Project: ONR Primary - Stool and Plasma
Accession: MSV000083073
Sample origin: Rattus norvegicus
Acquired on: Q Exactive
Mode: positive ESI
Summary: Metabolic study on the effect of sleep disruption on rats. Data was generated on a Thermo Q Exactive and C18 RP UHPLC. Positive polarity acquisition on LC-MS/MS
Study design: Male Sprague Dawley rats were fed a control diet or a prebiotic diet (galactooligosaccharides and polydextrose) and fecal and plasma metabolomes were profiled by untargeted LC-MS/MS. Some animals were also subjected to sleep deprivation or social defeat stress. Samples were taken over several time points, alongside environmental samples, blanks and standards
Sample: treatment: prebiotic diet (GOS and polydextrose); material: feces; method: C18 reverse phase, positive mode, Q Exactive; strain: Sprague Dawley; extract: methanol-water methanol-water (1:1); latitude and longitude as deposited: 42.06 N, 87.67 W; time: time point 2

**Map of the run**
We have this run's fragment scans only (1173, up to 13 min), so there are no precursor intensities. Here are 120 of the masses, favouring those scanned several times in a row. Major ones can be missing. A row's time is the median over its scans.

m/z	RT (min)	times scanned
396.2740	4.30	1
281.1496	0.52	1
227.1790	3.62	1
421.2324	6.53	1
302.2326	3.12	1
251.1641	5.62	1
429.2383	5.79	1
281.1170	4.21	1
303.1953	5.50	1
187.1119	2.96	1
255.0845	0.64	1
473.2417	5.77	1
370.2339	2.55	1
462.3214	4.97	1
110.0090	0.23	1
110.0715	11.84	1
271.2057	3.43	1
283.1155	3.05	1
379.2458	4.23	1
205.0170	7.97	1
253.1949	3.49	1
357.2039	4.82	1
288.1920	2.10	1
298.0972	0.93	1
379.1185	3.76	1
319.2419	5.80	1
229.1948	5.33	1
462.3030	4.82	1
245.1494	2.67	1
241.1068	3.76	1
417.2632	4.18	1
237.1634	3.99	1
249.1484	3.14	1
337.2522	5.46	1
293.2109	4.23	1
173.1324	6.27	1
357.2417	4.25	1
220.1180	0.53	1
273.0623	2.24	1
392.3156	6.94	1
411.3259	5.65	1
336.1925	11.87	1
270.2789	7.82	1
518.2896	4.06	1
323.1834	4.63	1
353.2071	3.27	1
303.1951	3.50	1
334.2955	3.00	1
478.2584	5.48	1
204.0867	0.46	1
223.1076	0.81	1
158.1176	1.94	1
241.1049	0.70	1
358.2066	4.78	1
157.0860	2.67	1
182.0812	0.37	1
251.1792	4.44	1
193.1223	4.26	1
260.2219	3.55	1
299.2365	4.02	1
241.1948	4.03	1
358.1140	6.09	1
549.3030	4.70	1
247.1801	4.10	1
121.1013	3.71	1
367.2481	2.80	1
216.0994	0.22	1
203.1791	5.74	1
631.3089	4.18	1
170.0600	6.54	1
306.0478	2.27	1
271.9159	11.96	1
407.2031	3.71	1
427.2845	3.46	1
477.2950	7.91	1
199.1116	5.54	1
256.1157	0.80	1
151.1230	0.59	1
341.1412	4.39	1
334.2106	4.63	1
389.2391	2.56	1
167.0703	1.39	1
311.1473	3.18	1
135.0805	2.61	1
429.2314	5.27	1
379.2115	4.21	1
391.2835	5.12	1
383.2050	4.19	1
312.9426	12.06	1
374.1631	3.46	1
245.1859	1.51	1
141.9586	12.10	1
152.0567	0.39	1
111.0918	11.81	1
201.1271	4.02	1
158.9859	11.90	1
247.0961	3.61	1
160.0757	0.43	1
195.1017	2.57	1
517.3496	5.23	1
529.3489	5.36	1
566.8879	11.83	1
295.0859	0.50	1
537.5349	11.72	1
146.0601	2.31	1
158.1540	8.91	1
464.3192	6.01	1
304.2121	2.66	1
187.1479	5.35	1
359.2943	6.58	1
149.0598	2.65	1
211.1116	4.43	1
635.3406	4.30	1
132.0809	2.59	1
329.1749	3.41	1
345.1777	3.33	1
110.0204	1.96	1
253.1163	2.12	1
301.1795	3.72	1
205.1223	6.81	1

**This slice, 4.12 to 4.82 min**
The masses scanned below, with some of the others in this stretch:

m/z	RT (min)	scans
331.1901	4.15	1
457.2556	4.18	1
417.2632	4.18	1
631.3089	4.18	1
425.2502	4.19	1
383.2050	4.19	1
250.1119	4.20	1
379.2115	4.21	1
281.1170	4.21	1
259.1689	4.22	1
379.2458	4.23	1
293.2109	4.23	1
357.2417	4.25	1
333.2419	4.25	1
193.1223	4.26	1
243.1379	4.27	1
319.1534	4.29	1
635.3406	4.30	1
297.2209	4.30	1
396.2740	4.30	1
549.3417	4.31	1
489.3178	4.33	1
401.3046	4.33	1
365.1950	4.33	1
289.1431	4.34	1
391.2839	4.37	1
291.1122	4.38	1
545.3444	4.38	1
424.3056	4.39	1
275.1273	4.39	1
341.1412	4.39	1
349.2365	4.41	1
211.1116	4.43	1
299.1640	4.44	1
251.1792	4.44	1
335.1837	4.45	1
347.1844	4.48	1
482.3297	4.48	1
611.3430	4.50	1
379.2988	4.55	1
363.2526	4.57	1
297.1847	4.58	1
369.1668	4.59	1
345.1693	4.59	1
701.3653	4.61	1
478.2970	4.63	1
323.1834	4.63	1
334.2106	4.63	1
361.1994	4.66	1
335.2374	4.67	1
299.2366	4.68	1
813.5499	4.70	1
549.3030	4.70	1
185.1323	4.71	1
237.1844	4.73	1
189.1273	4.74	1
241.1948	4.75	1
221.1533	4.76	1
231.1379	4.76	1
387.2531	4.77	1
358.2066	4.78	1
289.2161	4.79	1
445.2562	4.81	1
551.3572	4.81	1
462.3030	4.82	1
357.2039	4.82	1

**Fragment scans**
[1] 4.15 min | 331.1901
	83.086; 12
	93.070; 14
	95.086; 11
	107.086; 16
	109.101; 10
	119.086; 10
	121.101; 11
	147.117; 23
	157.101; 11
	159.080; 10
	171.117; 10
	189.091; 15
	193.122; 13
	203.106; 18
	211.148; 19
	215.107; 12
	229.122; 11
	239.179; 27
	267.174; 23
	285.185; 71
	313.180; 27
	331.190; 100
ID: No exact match. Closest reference: Gibberellin A12, C=C1CC23CC1CCC2C1(C)CCCC(C)(C(=O)O)C1C3C(=O)O ([M+H]+ 333.2060), shifted by -2.0157 (-H2). Ion C20H27O4+, neutral C20H26O4. The scaffold is a hypothesis.
Annotated peaks:
93.070 C7H9+
95.086 C7H11+
107.086 C8H11+
109.101 C8H13+
119.086 C9H11+
121.101 C9H13+
147.117 C11H15+ (loss of C9H12O4)
157.101 C12H13+ (loss of C8H14O4)
171.117 C13H15+ (loss of C7H12O4)
189.091 C12H13O2+ (loss of C8H14O2)
193.122 C12H17O2+ (loss of C8H10O2)
211.148 C16H19+ (loss of C4H8O4)
215.107 C14H15O2+ (loss of C6H12O2)
229.122 C15H17O2+ (loss of C5H10O2)
239.179 C18H23+ (loss of C2H4O4)
267.174 C19H23O+ (loss of CH2O2 + H2O)
285.185 C19H25O2+ (loss of CH2O2)
313.180 C20H25O3+ (loss of H2O)
331.190 C20H27O4+ precursor

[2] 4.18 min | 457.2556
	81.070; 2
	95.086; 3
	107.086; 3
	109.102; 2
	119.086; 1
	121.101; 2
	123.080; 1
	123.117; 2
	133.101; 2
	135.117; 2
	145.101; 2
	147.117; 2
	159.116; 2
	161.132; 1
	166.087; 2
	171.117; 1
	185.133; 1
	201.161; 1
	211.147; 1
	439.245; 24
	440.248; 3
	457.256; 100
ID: Likely formula C25H38O6 ([M+Na]+, ion C25H38NaO6+). Likely class: Prenol lipids.
Annotated peaks:
81.070 C6H9+
95.086 C7H11+
107.086 C8H11+
109.102 C8H13+
119.086 C9H11+
121.101 C9H13+
123.080 C8H11O+
123.117 C9H15+
133.101 C10H13+
135.117 C10H15+
145.101 C11H13+
147.117 C11H15+
159.116 C12H15+
171.117 C13H15+
185.133 C14H17+
439.245 C25H36NaO5+ (loss of H2O)
457.256 C25H38NaO6+ precursor

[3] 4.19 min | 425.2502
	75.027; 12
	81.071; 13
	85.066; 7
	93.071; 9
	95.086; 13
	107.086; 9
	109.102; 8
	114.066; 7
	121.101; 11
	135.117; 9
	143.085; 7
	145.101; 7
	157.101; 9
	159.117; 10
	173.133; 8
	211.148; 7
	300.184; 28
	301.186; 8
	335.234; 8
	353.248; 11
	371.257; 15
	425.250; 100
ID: Small ions: 173.133 C13H17+, 159.117 C12H15+, 157.101 C12H13+, 145.101 C11H13+, 143.085 C11H11+, 135.117 C10H15+, 121.101 C9H13+, 114.066 C4H8N3O+, 109.102 C8H13+, 107.086 C8H11+, 95.086 C7H11+, 93.071 C7H9+, 81.071 C6H9+.

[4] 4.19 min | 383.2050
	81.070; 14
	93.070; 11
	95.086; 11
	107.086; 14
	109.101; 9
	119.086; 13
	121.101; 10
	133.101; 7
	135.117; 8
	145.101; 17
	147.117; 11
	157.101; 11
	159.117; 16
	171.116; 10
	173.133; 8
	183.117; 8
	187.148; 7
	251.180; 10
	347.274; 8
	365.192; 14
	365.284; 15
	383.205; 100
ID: Small ions: 173.133 C13H17+, 159.117 C12H15+, 157.101 C12H13+, 147.117 C11H15+, 145.101 C11H13+, 135.117 C10H15+, 133.101 C10H13+, 121.101 C9H13+, 119.086 C9H11+, 109.101 C8H13+, 107.086 C8H11+, 95.086 C7H11+, 93.070 C7H9+, 81.070 C6H9+.

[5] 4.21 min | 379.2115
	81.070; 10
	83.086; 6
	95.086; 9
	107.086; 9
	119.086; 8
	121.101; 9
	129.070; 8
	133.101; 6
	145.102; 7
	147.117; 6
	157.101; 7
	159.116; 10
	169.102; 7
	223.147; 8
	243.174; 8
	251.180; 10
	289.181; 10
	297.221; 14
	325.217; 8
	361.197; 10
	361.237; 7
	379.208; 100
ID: Small ions: 169.102 C13H13+, 159.116 C12H15+, 147.117 C11H15+, 145.102 C11H13+, 133.101 C10H13+, 129.070 C10H9+, 121.101 C9H13+, 119.086 C9H11+, 107.086 C8H11+, 95.086 C7H11+, 83.086 C6H11+, 81.070 C6H9+.

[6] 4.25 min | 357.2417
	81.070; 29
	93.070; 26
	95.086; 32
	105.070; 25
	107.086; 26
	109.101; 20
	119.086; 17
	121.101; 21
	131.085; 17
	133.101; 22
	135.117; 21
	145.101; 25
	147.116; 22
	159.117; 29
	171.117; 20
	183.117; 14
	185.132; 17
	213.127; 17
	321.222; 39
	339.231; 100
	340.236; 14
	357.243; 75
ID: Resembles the [M+H-H2O]+ spectrum of Gitoxigenin (CC12CCC(O)CC1CCC1C2CCC2(C)C(C3=CC(=O)OC3)C(O)CC12O, m/z 373.2373); the precursor differs by -O. That gives C23H33O3+. Treat the relationship as a lead only.
Annotated peaks:
81.070 C6H9+
93.070 C7H9+
95.086 C7H11+
105.070 C8H9+
107.086 C8H11+
109.101 C8H13+
119.086 C9H11+
121.101 C9H13+
131.085 C10H11+
133.101 C10H13+
135.117 C10H15+
145.101 C11H13+
147.116 C11H15+
159.117 C12H15+ (loss of C11H18O3)
171.117 C13H15+ (loss of C10H18O3)
183.117 C14H15+ (loss of C9H18O3)
185.132 C14H17+ (loss of C9H16O3)
321.222 C23H29O+ (loss of 2 H2O)
339.231 C23H31O2+ (loss of H2O)
357.243 C23H33O3+ precursor

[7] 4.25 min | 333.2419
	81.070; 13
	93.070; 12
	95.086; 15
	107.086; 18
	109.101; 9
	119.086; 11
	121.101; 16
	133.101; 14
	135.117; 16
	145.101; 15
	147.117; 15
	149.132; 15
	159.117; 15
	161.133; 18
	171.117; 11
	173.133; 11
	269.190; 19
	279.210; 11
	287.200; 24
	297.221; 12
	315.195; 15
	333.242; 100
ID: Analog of 17beta-hydroxy-5beta-estran-3-one (CC12CCC3C4CCC(=O)CC4CCC3C1CCC2O); mass difference +56.0262, +C3H4O. So [M+H]+ of C21H32O3. The formula is firmer than the structure.
Annotated peaks:
81.070 C6H9+
93.070 C7H9+
95.086 C7H11+
107.086 C8H11+
109.101 C8H13+
119.086 C9H11+
121.101 C9H13+
133.101 C10H13+
135.117 C10H15+ (loss of C11H18O3)
145.101 C11H13+ (loss of C10H20O3)
147.117 C11H15+ (loss of C10H18O3)
149.132 C11H17+ (loss of C10H16O3)
159.117 C12H15+ (loss of C9H18O3)
161.133 C12H17+ (loss of C9H16O3)
171.117 C13H15+ (loss of C8H18O3)
173.133 C13H17+ (loss of C8H16O3)
269.190 C19H25O+
297.221 C21H29O+ (loss of 2 H2O)
333.242 C21H33O3+ precursor

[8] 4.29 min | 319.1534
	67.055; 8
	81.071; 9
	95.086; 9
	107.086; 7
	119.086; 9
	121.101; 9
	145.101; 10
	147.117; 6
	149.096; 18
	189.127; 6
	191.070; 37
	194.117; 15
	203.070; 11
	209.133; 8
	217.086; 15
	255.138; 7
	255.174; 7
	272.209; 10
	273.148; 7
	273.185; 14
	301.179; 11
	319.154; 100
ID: [M+H]+ of C18H22O5; best candidate, uncertain: Zearalenone, CC1CCCC(=O)CCCC=Cc2cc(O)cc(O)c2C(=O)O1. A better scan would help confirm this.
Possible structures for C18H22O5 [M+H]+ (probability):
Zearalenone, CC1CCCC(=O)CCCC=Cc2cc(O)cc(O)c2C(=O)O1 67%
CC1CCCC(=O)CCCC=Cc2c(O)cc(O)cc2C(=O)O1 8%
Monocillin IV, CC1CC=CCCCCC(=O)Cc2cc(O)cc(O)c2C(=O)O1 4%
other 21%
Annotated peaks:
67.055 C5H7+
81.071 C6H9+
95.086 C7H11+
107.086 C8H11+
119.086 C9H11+
121.101 C9H13+ (loss of C9H10O5)
145.101 C11H13+ (loss of C7H10O5)
147.117 C11H15+ (loss of C7H8O5)
149.096 C10H13O+ (loss of C8H10O4)
189.127 C13H17O+ (loss of C5H6O4)
191.070 C11H11O3+ (loss of C7H12O2)
203.070 C12H11O3+ (loss of C6H12O2)
209.133 C16H17+ (loss of C2H6O5)
217.086 C13H13O3+ (loss of C5H10O2)
255.138 C17H19O2+ (loss of CH2O2 + H2O)
273.148 C17H21O3+ (loss of CH2O2)
319.154 C18H23O5+ precursor

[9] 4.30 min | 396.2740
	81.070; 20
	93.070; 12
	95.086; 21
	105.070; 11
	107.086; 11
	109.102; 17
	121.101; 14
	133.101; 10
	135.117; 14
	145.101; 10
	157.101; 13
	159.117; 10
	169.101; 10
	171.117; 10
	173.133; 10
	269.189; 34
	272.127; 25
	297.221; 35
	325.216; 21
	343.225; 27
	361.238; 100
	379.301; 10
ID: Likely formula C22H34O5 ([M+NH4]+, ion C22H38NO5+). Likely class: Steroids and steroid derivatives.
Annotated peaks:
81.070 C6H9+
93.070 C7H9+
95.086 C7H11+
105.070 C8H9+
107.086 C8H11+
109.102 C8H13+
121.101 C9H13+
133.101 C10H13+
135.117 C10H15+
145.101 C11H13+
157.101 C12H13+
159.117 C12H15+
169.101 C13H13+
171.117 C13H15+
173.133 C13H17+
297.221 C21H29O+
325.216 C22H29O2+
361.238 C22H33O4+ (loss of H2O + NH3)

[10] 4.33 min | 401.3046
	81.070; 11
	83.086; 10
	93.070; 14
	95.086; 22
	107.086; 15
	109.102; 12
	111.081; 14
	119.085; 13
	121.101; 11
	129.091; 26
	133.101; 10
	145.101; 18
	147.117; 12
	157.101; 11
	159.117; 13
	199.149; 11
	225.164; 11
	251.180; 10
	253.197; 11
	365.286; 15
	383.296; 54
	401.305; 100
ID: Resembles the [M+H]+ spectrum of 9-acetyl-17-hydroxy-10,14-dimethyl-20-oxahexacyclo[11.9.0.0<2,10>.0<4,9>.0<14, 19>.0<19,21>]docosane (CC(=O)C12CCCCC1CC1C3CC4OC45CC(O)CCC5(C)C3CCC12C, m/z 387.2894); the precursor differs by +CH2. That gives C26H40O3 ([M+H]+). Treat the relationship as a lead only.
Annotated peaks:
81.070 C6H9+
93.070 C7H9+
95.086 C7H11+
107.086 C8H11+
109.102 C8H13+
119.085 C9H11+
121.101 C9H13+
133.101 C10H13+
145.101 C11H13+
147.117 C11H15+
157.101 C12H13+
159.117 C12H15+
199.149 C15H19+
225.164 C17H21+ (loss of C9H20O3)
383.296 C26H39O2+ (loss of H2O)
401.305 C26H41O3+ precursor

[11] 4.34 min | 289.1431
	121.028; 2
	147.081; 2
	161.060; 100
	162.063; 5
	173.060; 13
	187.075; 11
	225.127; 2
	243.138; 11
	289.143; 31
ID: Ion formula C17H21O4+; adduct and structure open. Likely class: Prenol lipids.
Annotated peaks:
161.060 C10H9O2+ (loss of C7H12O2)
173.060 C11H9O2+ (loss of C6H12O2)
187.075 C12H11O2+ (loss of C5H10O2)
243.138 C16H19O2+ (loss of CH2O2)
289.143 C17H21O4+ precursor

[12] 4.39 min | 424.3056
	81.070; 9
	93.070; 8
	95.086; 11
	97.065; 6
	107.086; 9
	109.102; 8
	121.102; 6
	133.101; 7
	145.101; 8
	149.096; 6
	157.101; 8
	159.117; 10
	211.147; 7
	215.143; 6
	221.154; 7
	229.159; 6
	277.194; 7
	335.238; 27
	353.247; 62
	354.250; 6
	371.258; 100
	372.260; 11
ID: Ion formula C24H42NO5+; adduct and structure open. Likely class: Steroids and steroid derivatives.
Annotated peaks:
81.070 C6H9+
93.070 C7H9+
95.086 C7H11+
97.065 C6H9O+
107.086 C8H11+
109.102 C8H13+
121.102 C9H13+
133.101 C10H13+
145.101 C11H13+
149.096 C10H13O+
157.101 C12H13+
159.117 C12H15+
215.143 C15H19O+
221.154 C14H21O2+
229.159 C16H21O+
335.238 C24H31O+
353.247 C24H33O2+
371.258 C24H35O3+ (loss of 2 H2O + NH3)

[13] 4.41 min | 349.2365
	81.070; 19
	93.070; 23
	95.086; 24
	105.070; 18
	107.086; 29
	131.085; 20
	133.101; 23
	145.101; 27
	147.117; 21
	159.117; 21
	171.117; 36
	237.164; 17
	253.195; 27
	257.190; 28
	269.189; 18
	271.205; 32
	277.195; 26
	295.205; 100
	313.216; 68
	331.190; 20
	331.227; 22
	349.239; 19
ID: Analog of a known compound (CC(CCC(=O)O)C1CCC2C3C(=O)C(O)C4CC(O)CCC4(C)C3CCC12C); mass difference -58.0419, -C3H6O. So [M+H]+ of C21H32O4. The formula is firmer than the structure.
Annotated peaks:
81.070 C6H9+
93.070 C7H9+
95.086 C7H11+
105.070 C8H9+
107.086 C8H11+
131.085 C10H11+
133.101 C10H13+
145.101 C11H13+
147.117 C11H15+
159.117 C12H15+ (loss of C9H18O4)
171.117 C13H15+ (loss of C8H18O4)
277.195 C21H25+
295.205 C21H27O+ (loss of 3 H2O)
313.216 C21H29O2+ (loss of 2 H2O)
331.227 C21H31O3+ (loss of H2O)
349.239 C21H33O4+ precursor

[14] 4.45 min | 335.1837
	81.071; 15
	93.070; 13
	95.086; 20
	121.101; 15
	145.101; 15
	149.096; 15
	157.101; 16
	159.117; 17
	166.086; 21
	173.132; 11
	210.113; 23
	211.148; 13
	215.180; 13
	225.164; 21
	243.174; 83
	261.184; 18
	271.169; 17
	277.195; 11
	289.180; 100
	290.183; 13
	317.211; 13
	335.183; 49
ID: Likely formula C19H26O5 ([M+H]+, ion C19H27O5+).
Annotated peaks:
81.071 C6H9+
93.070 C7H9+
95.086 C7H11+
121.101 C9H13+
145.101 C11H13+ (loss of C8H14O5)
149.096 C10H13O+ (loss of C9H14O4)
157.101 C12H13+ (loss of C7H14O5)
159.117 C12H15+ (loss of C7H12O5)
173.132 C13H17+ (loss of C6H10O5)
211.148 C16H19+ (loss of C3H8O5)
215.180 C16H23+ (loss of C3H4O5)
225.164 C17H21+ (loss of C2H6O5)
243.174 C17H23O+ (loss of C2H4O4)
271.169 C18H23O2+ (loss of CH2O2 + H2O)
289.180 C18H25O3+ (loss of CH2O2)
335.183 C19H27O5+ precursor

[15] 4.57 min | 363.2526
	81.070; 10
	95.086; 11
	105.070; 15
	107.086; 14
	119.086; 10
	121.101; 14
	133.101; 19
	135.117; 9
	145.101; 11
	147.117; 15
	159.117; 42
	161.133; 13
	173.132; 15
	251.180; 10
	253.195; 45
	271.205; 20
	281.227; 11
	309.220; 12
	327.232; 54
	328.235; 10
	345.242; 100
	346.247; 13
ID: Likely formula C22H34O4 ([M+H]+, ion C22H35O4+). Likely class: Steroids and steroid derivatives.
Possible structures (probability):
Dinorhyocholic acid, CC(C(=O)O)C1CCC2C3C(O)C(O)C4CC(O)CCC4(C)C3CCC12C as [M+H-H2O]+ 12%
CC1C(=O)OC2CC3C4CCC5CC(O)C(O)CC5(C)C4CCC3(C)C21 as [M+H]+ 9%
CC(C(=O)O)C1CCC2C3CCC4CC(O)CCC4(C)C3C(=O)CC12C as [M+H]+ 8%
Dinoravicholic acid, CC(C(=O)O)C1C(O)CC2C3C(O)CC4CC(O)CCC4(C)C3CCC21C as [M+H-H2O]+ 7%
other 64%
Annotated peaks:
81.070 C6H9+
95.086 C7H11+
105.070 C8H9+
107.086 C8H11+
119.086 C9H11+
121.101 C9H13+
133.101 C10H13+
135.117 C10H15+
145.101 C11H13+
147.117 C11H15+
159.117 C12H15+
161.133 C12H17+
173.132 C13H17+ (loss of C9H18O4)
251.180 C19H23+
253.195 C19H25+
271.205 C19H27O+ (loss of C3H8O3)
281.227 C21H29+
327.232 C22H31O2+ (loss of 2 H2O)
345.242 C22H33O3+ (loss of H2O)

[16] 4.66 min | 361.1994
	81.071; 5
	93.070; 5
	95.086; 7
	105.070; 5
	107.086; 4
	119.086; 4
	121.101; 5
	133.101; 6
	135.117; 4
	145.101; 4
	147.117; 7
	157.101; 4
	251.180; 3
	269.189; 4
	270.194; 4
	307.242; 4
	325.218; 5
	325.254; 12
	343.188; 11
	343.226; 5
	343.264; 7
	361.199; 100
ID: Tentative composition C19H30NaO5+. Another ion of the same compound would help confirm this.
Annotated peaks:
81.071 C6H9+
93.070 C7H9+
95.086 C7H11+
105.070 C8H9+
107.086 C8H11+
119.086 C9H11+
121.101 C9H13+
133.101 C10H13+
135.117 C10H15+
145.101 C11H13+
147.117 C11H15+
157.101 C12H13+
269.189 C19H25O+
343.188 C19H28NaO4+ (loss of H2O)
361.199 C19H30NaO5+ precursor

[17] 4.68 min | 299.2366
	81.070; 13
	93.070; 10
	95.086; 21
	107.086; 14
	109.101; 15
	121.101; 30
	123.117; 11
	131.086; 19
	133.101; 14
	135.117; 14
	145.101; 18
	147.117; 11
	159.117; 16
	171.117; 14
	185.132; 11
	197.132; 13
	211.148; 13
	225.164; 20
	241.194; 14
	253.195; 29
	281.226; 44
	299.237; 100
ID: Ion formula C21H31O+; adduct and structure open. Likely class: Steroids and steroid derivatives.
Annotated peaks:
81.070 C6H9+
93.070 C7H9+
95.086 C7H11+
107.086 C8H11+ (loss of C13H20O)
109.101 C8H13+ (loss of C13H18O)
121.101 C9H13+ (loss of C12H18O)
123.117 C9H15+ (loss of C12H16O)
131.086 C10H11+ (loss of C11H20O)
133.101 C10H13+ (loss of C11H18O)
135.117 C10H15+ (loss of C11H16O)
145.101 C11H13+ (loss of C10H18O)
147.117 C11H15+ (loss of C10H16O)
159.117 C12H15+ (loss of C9H16O)
171.117 C13H15+ (loss of C8H16O)
185.132 C14H17+ (loss of C7H14O)
197.132 C15H17+ (loss of C6H14O)
211.148 C16H19+ (loss of C5H12O)
225.164 C17H21+ (loss of C4H10O)
241.194 C18H25+ (loss of C3H6O)
253.195 C19H25+ (loss of C2H6O)
281.226 C21H29+ (loss of H2O)
299.237 C21H31O+ precursor

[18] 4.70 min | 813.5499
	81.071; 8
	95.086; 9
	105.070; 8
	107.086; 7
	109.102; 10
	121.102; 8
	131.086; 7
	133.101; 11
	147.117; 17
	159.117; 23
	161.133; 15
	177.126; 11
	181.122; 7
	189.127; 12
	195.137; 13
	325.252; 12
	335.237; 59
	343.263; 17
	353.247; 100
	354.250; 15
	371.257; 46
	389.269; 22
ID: Ion formula C48H77O10+; adduct and structure open. Likely class: Steroids and steroid derivatives.
Possible structures for C24H38O5 [2M+H]+ (probability):
CC(CCC(=O)O)C1CCC2C3C(O)C(=O)C4CC(O)CCC4(C)C3CCC12C 14%
other 86%
Annotated peaks:
81.071 C6H9+
95.086 C7H11+
105.070 C8H9+
107.086 C8H11+
109.102 C8H13+
121.102 C9H13+
131.086 C10H11+
133.101 C10H13+
147.117 C11H15+
159.117 C12H15+
161.133 C12H17+
181.122 C11H17O2+
189.127 C13H17O+
195.137 C12H19O2+
325.252 C23H33O+
335.237 C24H31O+
343.263 C23H35O2+
353.247 C24H33O2+
389.269 C24H37O4+

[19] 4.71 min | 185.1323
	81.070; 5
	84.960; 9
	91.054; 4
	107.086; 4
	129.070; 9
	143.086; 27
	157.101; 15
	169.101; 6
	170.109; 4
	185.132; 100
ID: Ion formula C14H17+; adduct and structure open.
Annotated peaks:
81.070 C6H9+ (loss of C8H8)
91.054 C7H7+ (loss of C7H10)
107.086 C8H11+ (loss of C6H6)
129.070 C10H9+ (loss of C4H8)
143.086 C11H11+ (loss of C3H6)
157.101 C12H13+ (loss of C2H4)
169.101 C13H13+ (loss of CH4)
170.109 C13H14+•
185.132 C14H17+ precursor

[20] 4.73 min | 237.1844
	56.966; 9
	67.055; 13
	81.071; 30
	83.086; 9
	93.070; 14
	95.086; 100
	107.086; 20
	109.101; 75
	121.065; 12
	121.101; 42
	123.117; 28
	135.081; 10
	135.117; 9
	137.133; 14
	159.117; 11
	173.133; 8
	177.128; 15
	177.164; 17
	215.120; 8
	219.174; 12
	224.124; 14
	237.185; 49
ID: Likely formula C15H24O2 ([M+H]+, ion C15H25O2+).
Possible structures for C15H24O2 [M+H]+ (probability):
farnesoic acid, CC(C)=CCCC(C)=CCCC(C)=CC(=O)O 9%
Sanghuanglin, C=C1CCCC(C)(C)C1CCC(C)=CC(=O)O 5%
other 86%
Annotated peaks:
67.055 C5H7+ (loss of C10H18O2)
81.071 C6H9+ (loss of C9H16O2)
83.086 C6H11+ (loss of C9H14O2)
93.070 C7H9+ (loss of C8H16O2)
95.086 C7H11+ (loss of C8H14O2)
107.086 C8H11+ (loss of C7H14O2)
109.101 C8H13+ (loss of C7H12O2)
121.065 C8H9O+ (loss of C7H16O)
121.101 C9H13+ (loss of C6H12O2)
123.117 C9H15+ (loss of C6H10O2)
135.081 C9H11O+ (loss of C6H14O)
135.117 C10H15+ (loss of C5H10O2)
137.133 C10H17+ (loss of C5H8O2)
159.117 C12H15+
173.133 C13H17+
177.128 C12H17O+ (loss of C3H8O)
177.164 C13H21+ (loss of C2H4O2)
219.174 C15H23O+ (loss of H2O)
237.185 C15H25O2+ precursor

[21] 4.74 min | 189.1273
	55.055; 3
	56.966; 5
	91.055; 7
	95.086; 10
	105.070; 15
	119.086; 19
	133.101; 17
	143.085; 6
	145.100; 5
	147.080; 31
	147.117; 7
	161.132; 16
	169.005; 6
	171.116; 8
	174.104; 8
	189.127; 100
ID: Ion formula C13H17O+; adduct and structure open.
Annotated peaks:
55.055 C4H7+ (loss of C9H10O)
91.055 C7H7+ (loss of C6H10O)
95.086 C7H11+ (loss of C6H6O)
105.070 C8H9+ (loss of C5H8O)
119.086 C9H11+ (loss of C4H6O)
133.101 C10H13+ (loss of C3H4O)
143.085 C11H11+ (loss of C2H6O)
145.100 C11H13+ (loss of C2H4O)
147.080 C10H11O+ (loss of C3H6)
147.117 C11H15+ (loss of C2H2O)
161.132 C12H17+ (loss of CO)
174.104 C12H14O+•
189.127 C13H17O+ precursor

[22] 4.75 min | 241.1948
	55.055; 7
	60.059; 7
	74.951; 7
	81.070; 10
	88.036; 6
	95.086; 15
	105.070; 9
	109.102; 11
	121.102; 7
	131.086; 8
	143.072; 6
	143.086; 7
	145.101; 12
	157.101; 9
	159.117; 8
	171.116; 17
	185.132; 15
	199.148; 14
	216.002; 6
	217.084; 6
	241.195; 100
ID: Ion formula C18H25+; adduct and structure open.
Possible structures (probability):
CC1=CCC2C(C)(CCC3C(C)=CCCC32C)C1=O as [M+H-H2O]+ 9%
CC1=CCCC#CC(O)C2=CCC(C)C(C)(CC1)C2 as [M+H-H2O]+ 7%
CC1C2C3C4CC5CC6C7C(C)C2(C1(C)C)C73C564 as [M+H]+ 5%
other 79%
Annotated peaks:
55.055 C4H7+ (loss of C14H18)
81.070 C6H9+ (loss of C12H16)
95.086 C7H11+ (loss of C11H14)
105.070 C8H9+ (loss of C10H16)
109.102 C8H13+ (loss of C10H12)
121.102 C9H13+ (loss of C9H12)
131.086 C10H11+ (loss of C8H14)
143.086 C11H11+ (loss of C7H14)
145.101 C11H13+ (loss of C7H12)
157.101 C12H13+ (loss of C6H12)
159.117 C12H15+ (loss of C6H10)
171.116 C13H15+ (loss of C5H10)
185.132 C14H17+ (loss of C4H8)
199.148 C15H19+ (loss of C3H6)
241.195 C18H25+ precursor

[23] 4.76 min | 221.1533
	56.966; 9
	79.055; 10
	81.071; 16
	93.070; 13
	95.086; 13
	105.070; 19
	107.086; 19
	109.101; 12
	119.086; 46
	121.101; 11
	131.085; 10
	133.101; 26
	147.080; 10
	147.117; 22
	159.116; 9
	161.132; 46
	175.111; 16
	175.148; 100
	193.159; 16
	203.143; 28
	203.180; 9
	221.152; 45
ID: Ion formula C14H21O2+; adduct and structure open.
Annotated peaks:
79.055 C6H7+ (loss of C8H14O2)
81.071 C6H9+ (loss of C8H12O2)
93.070 C7H9+ (loss of C7H12O2)
95.086 C7H11+ (loss of C7H10O2)
105.070 C8H9+ (loss of C6H12O2)
107.086 C8H11+ (loss of C6H10O2)
109.101 C8H13+ (loss of C6H8O2)
119.086 C9H11+ (loss of C5H10O2)
121.101 C9H13+ (loss of C5H8O2)
131.085 C10H11+ (loss of C4H10O2)
133.101 C10H13+ (loss of C4H8O2)
147.080 C10H11O+ (loss of C4H10O)
147.117 C11H15+ (loss of C3H6O2)
159.116 C12H15+ (loss of C2H6O2)
161.132 C12H17+ (loss of C2H4O2)
175.111 C12H15O+ (loss of C2H6O)
175.148 C13H19+ (loss of CH2O2)
193.159 C13H21O+ (loss of CO)
203.143 C14H19O+ (loss of H2O)
221.152 C14H21O2+ precursor

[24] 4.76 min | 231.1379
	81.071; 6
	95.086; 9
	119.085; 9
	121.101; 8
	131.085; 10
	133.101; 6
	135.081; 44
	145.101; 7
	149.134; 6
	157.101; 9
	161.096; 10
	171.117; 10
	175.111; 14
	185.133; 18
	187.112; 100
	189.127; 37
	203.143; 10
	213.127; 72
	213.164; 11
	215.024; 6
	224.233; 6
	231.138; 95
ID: Ion formula C15H19O2+; adduct and structure open.
Annotated peaks:
81.071 C6H9+ (loss of C9H10O2)
95.086 C7H11+ (loss of C8H8O2)
119.085 C9H11+ (loss of C6H8O2)
121.101 C9H13+ (loss of C6H6O2)
131.085 C10H11+ (loss of C5H8O2)
133.101 C10H13+ (loss of C5H6O2)
135.081 C9H11O+ (loss of C6H8O)
145.101 C11H13+ (loss of C4H6O2)
157.101 C12H13+ (loss of C3H6O2)
161.096 C11H13O+ (loss of C4H6O)
171.117 C13H15+ (loss of C2H4O2)
175.111 C12H15O+ (loss of C3H4O)
185.133 C14H17+ (loss of CH2O2)
187.112 C13H15O+ (loss of C2H4O)
189.127 C13H17O+ (loss of C2H2O)
203.143 C14H19O+ (loss of CO)
213.127 C15H17O+ (loss of H2O)
231.138 C15H19O2+ precursor

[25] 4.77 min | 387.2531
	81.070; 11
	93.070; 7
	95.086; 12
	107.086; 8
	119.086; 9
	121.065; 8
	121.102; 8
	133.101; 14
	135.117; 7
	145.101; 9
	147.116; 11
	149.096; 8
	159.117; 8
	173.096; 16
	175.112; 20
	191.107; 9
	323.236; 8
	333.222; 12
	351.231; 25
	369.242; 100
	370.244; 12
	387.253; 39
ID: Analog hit: Muricholic acid | CC(CCC(=O)O)C1CCC2C3C(O)C(O)C4CC(O)CCC4(C)C3CCC12C | [M+H-2H2O]+ | delta +13.9793 | +O -H2. That gives C24H35O4+. The scaffold is a hypothesis.
Annotated peaks:
81.070 C6H9+
93.070 C7H9+
95.086 C7H11+
107.086 C8H11+
119.086 C9H11+
121.065 C8H9O+
121.102 C9H13+
133.101 C10H13+
135.117 C10H15+
145.101 C11H13+
147.116 C11H15+
149.096 C10H13O+
159.117 C12H15+
173.096 C12H13O+
175.112 C12H15O+
191.107 C12H15O2+ (loss of C12H20O2)
333.222 C24H29O+ (loss of 3 H2O)
369.242 C24H33O3+ (loss of H2O)
387.253 C24H35O4+ precursor

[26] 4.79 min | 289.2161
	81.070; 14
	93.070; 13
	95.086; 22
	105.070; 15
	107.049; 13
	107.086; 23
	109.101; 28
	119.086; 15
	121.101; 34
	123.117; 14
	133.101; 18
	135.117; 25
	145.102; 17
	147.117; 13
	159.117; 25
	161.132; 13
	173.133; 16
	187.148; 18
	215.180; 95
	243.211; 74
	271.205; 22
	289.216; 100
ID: Ion formula C19H29O2+; adduct and structure open.
Annotated peaks:
81.070 C6H9+
93.070 C7H9+ (loss of C12H20O2)
95.086 C7H11+ (loss of C12H18O2)
105.070 C8H9+ (loss of C11H20O2)
107.049 C7H7O+ (loss of C12H22O)
107.086 C8H11+ (loss of C11H18O2)
109.101 C8H13+ (loss of C11H16O2)
119.086 C9H11+ (loss of C10H18O2)
121.101 C9H13+ (loss of C10H16O2)
123.117 C9H15+ (loss of C10H14O2)
133.101 C10H13+ (loss of C9H16O2)
135.117 C10H15+ (loss of C9H14O2)
145.102 C11H13+ (loss of C8H16O2)
147.117 C11H15+ (loss of C8H14O2)
159.117 C12H15+ (loss of C7H14O2)
161.132 C12H17+ (loss of C7H12O2)
173.133 C13H17+ (loss of C6H12O2)
187.148 C14H19+ (loss of C5H10O2)
215.180 C16H23+ (loss of C3H6O2)
243.211 C18H27+ (loss of CH2O2)
271.205 C19H27O+ (loss of H2O)
289.216 C19H29O2+ precursor

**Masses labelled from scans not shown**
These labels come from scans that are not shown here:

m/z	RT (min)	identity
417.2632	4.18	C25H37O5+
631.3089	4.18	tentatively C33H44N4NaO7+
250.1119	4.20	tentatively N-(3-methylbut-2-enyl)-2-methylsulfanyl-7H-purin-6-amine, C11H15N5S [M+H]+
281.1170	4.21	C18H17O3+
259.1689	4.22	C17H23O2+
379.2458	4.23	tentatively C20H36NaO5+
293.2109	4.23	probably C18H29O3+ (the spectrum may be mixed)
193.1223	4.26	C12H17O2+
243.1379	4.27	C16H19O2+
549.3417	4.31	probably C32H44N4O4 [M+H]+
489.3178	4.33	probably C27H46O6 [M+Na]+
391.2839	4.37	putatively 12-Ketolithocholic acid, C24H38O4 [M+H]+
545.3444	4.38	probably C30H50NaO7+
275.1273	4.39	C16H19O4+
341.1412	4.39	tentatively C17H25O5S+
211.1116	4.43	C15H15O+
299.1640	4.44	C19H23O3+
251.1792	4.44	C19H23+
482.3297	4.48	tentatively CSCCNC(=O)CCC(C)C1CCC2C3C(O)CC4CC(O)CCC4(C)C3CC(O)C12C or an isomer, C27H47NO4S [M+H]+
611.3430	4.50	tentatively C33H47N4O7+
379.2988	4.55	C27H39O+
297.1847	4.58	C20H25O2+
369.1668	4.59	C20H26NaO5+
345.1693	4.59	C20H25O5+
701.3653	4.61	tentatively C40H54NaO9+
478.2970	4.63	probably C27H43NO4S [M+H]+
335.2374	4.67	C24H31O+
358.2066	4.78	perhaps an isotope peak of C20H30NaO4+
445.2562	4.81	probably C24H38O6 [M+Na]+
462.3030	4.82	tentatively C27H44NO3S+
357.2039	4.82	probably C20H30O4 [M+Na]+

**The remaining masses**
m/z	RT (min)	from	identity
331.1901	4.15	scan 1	probably C20H26O4 [M+H]+
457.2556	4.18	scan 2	probably C25H38O6 [M+Na]+
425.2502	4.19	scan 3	not assigned
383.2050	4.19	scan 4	not assigned
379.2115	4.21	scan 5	not assigned
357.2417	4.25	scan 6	C23H33O3+
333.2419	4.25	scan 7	probably C21H32O3 [M+H]+
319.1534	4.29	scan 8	tentatively Zearalenone, C18H22O5 [M+H]+
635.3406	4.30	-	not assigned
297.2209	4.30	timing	probably [M+H-2H2O]+ of the molecule that gives 333.2419 (C21H32O3)
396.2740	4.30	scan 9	probably C22H34O5 [M+NH4]+
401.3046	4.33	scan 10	probably C26H40O3 [M+H]+
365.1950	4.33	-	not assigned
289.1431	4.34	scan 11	C17H21O4+
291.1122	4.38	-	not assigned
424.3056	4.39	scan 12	C24H42NO5+
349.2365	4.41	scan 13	probably C21H32O4 [M+H]+
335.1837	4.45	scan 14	probably C19H26O5 [M+H]+
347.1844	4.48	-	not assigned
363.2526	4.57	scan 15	probably C22H34O4 [M+H]+
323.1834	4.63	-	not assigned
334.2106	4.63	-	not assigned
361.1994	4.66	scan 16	tentatively C19H30NaO5+
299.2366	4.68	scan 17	C21H31O+
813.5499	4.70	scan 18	C48H77O10+
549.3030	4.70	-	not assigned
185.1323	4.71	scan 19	C14H17+
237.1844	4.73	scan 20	probably C15H24O2 [M+H]+
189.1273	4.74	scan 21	C13H17O+
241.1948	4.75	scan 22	C18H25+
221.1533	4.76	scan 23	C14H21O2+
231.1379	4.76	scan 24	C15H19O2+
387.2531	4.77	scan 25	C24H35O4+
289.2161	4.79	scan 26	C19H29O2+
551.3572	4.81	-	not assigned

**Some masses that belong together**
- At 4.25 min, 2 masses probably come from one molecule, C21H32O3: 333.2419 [M+H]+ and 297.2209 [M+H-2H2O]+.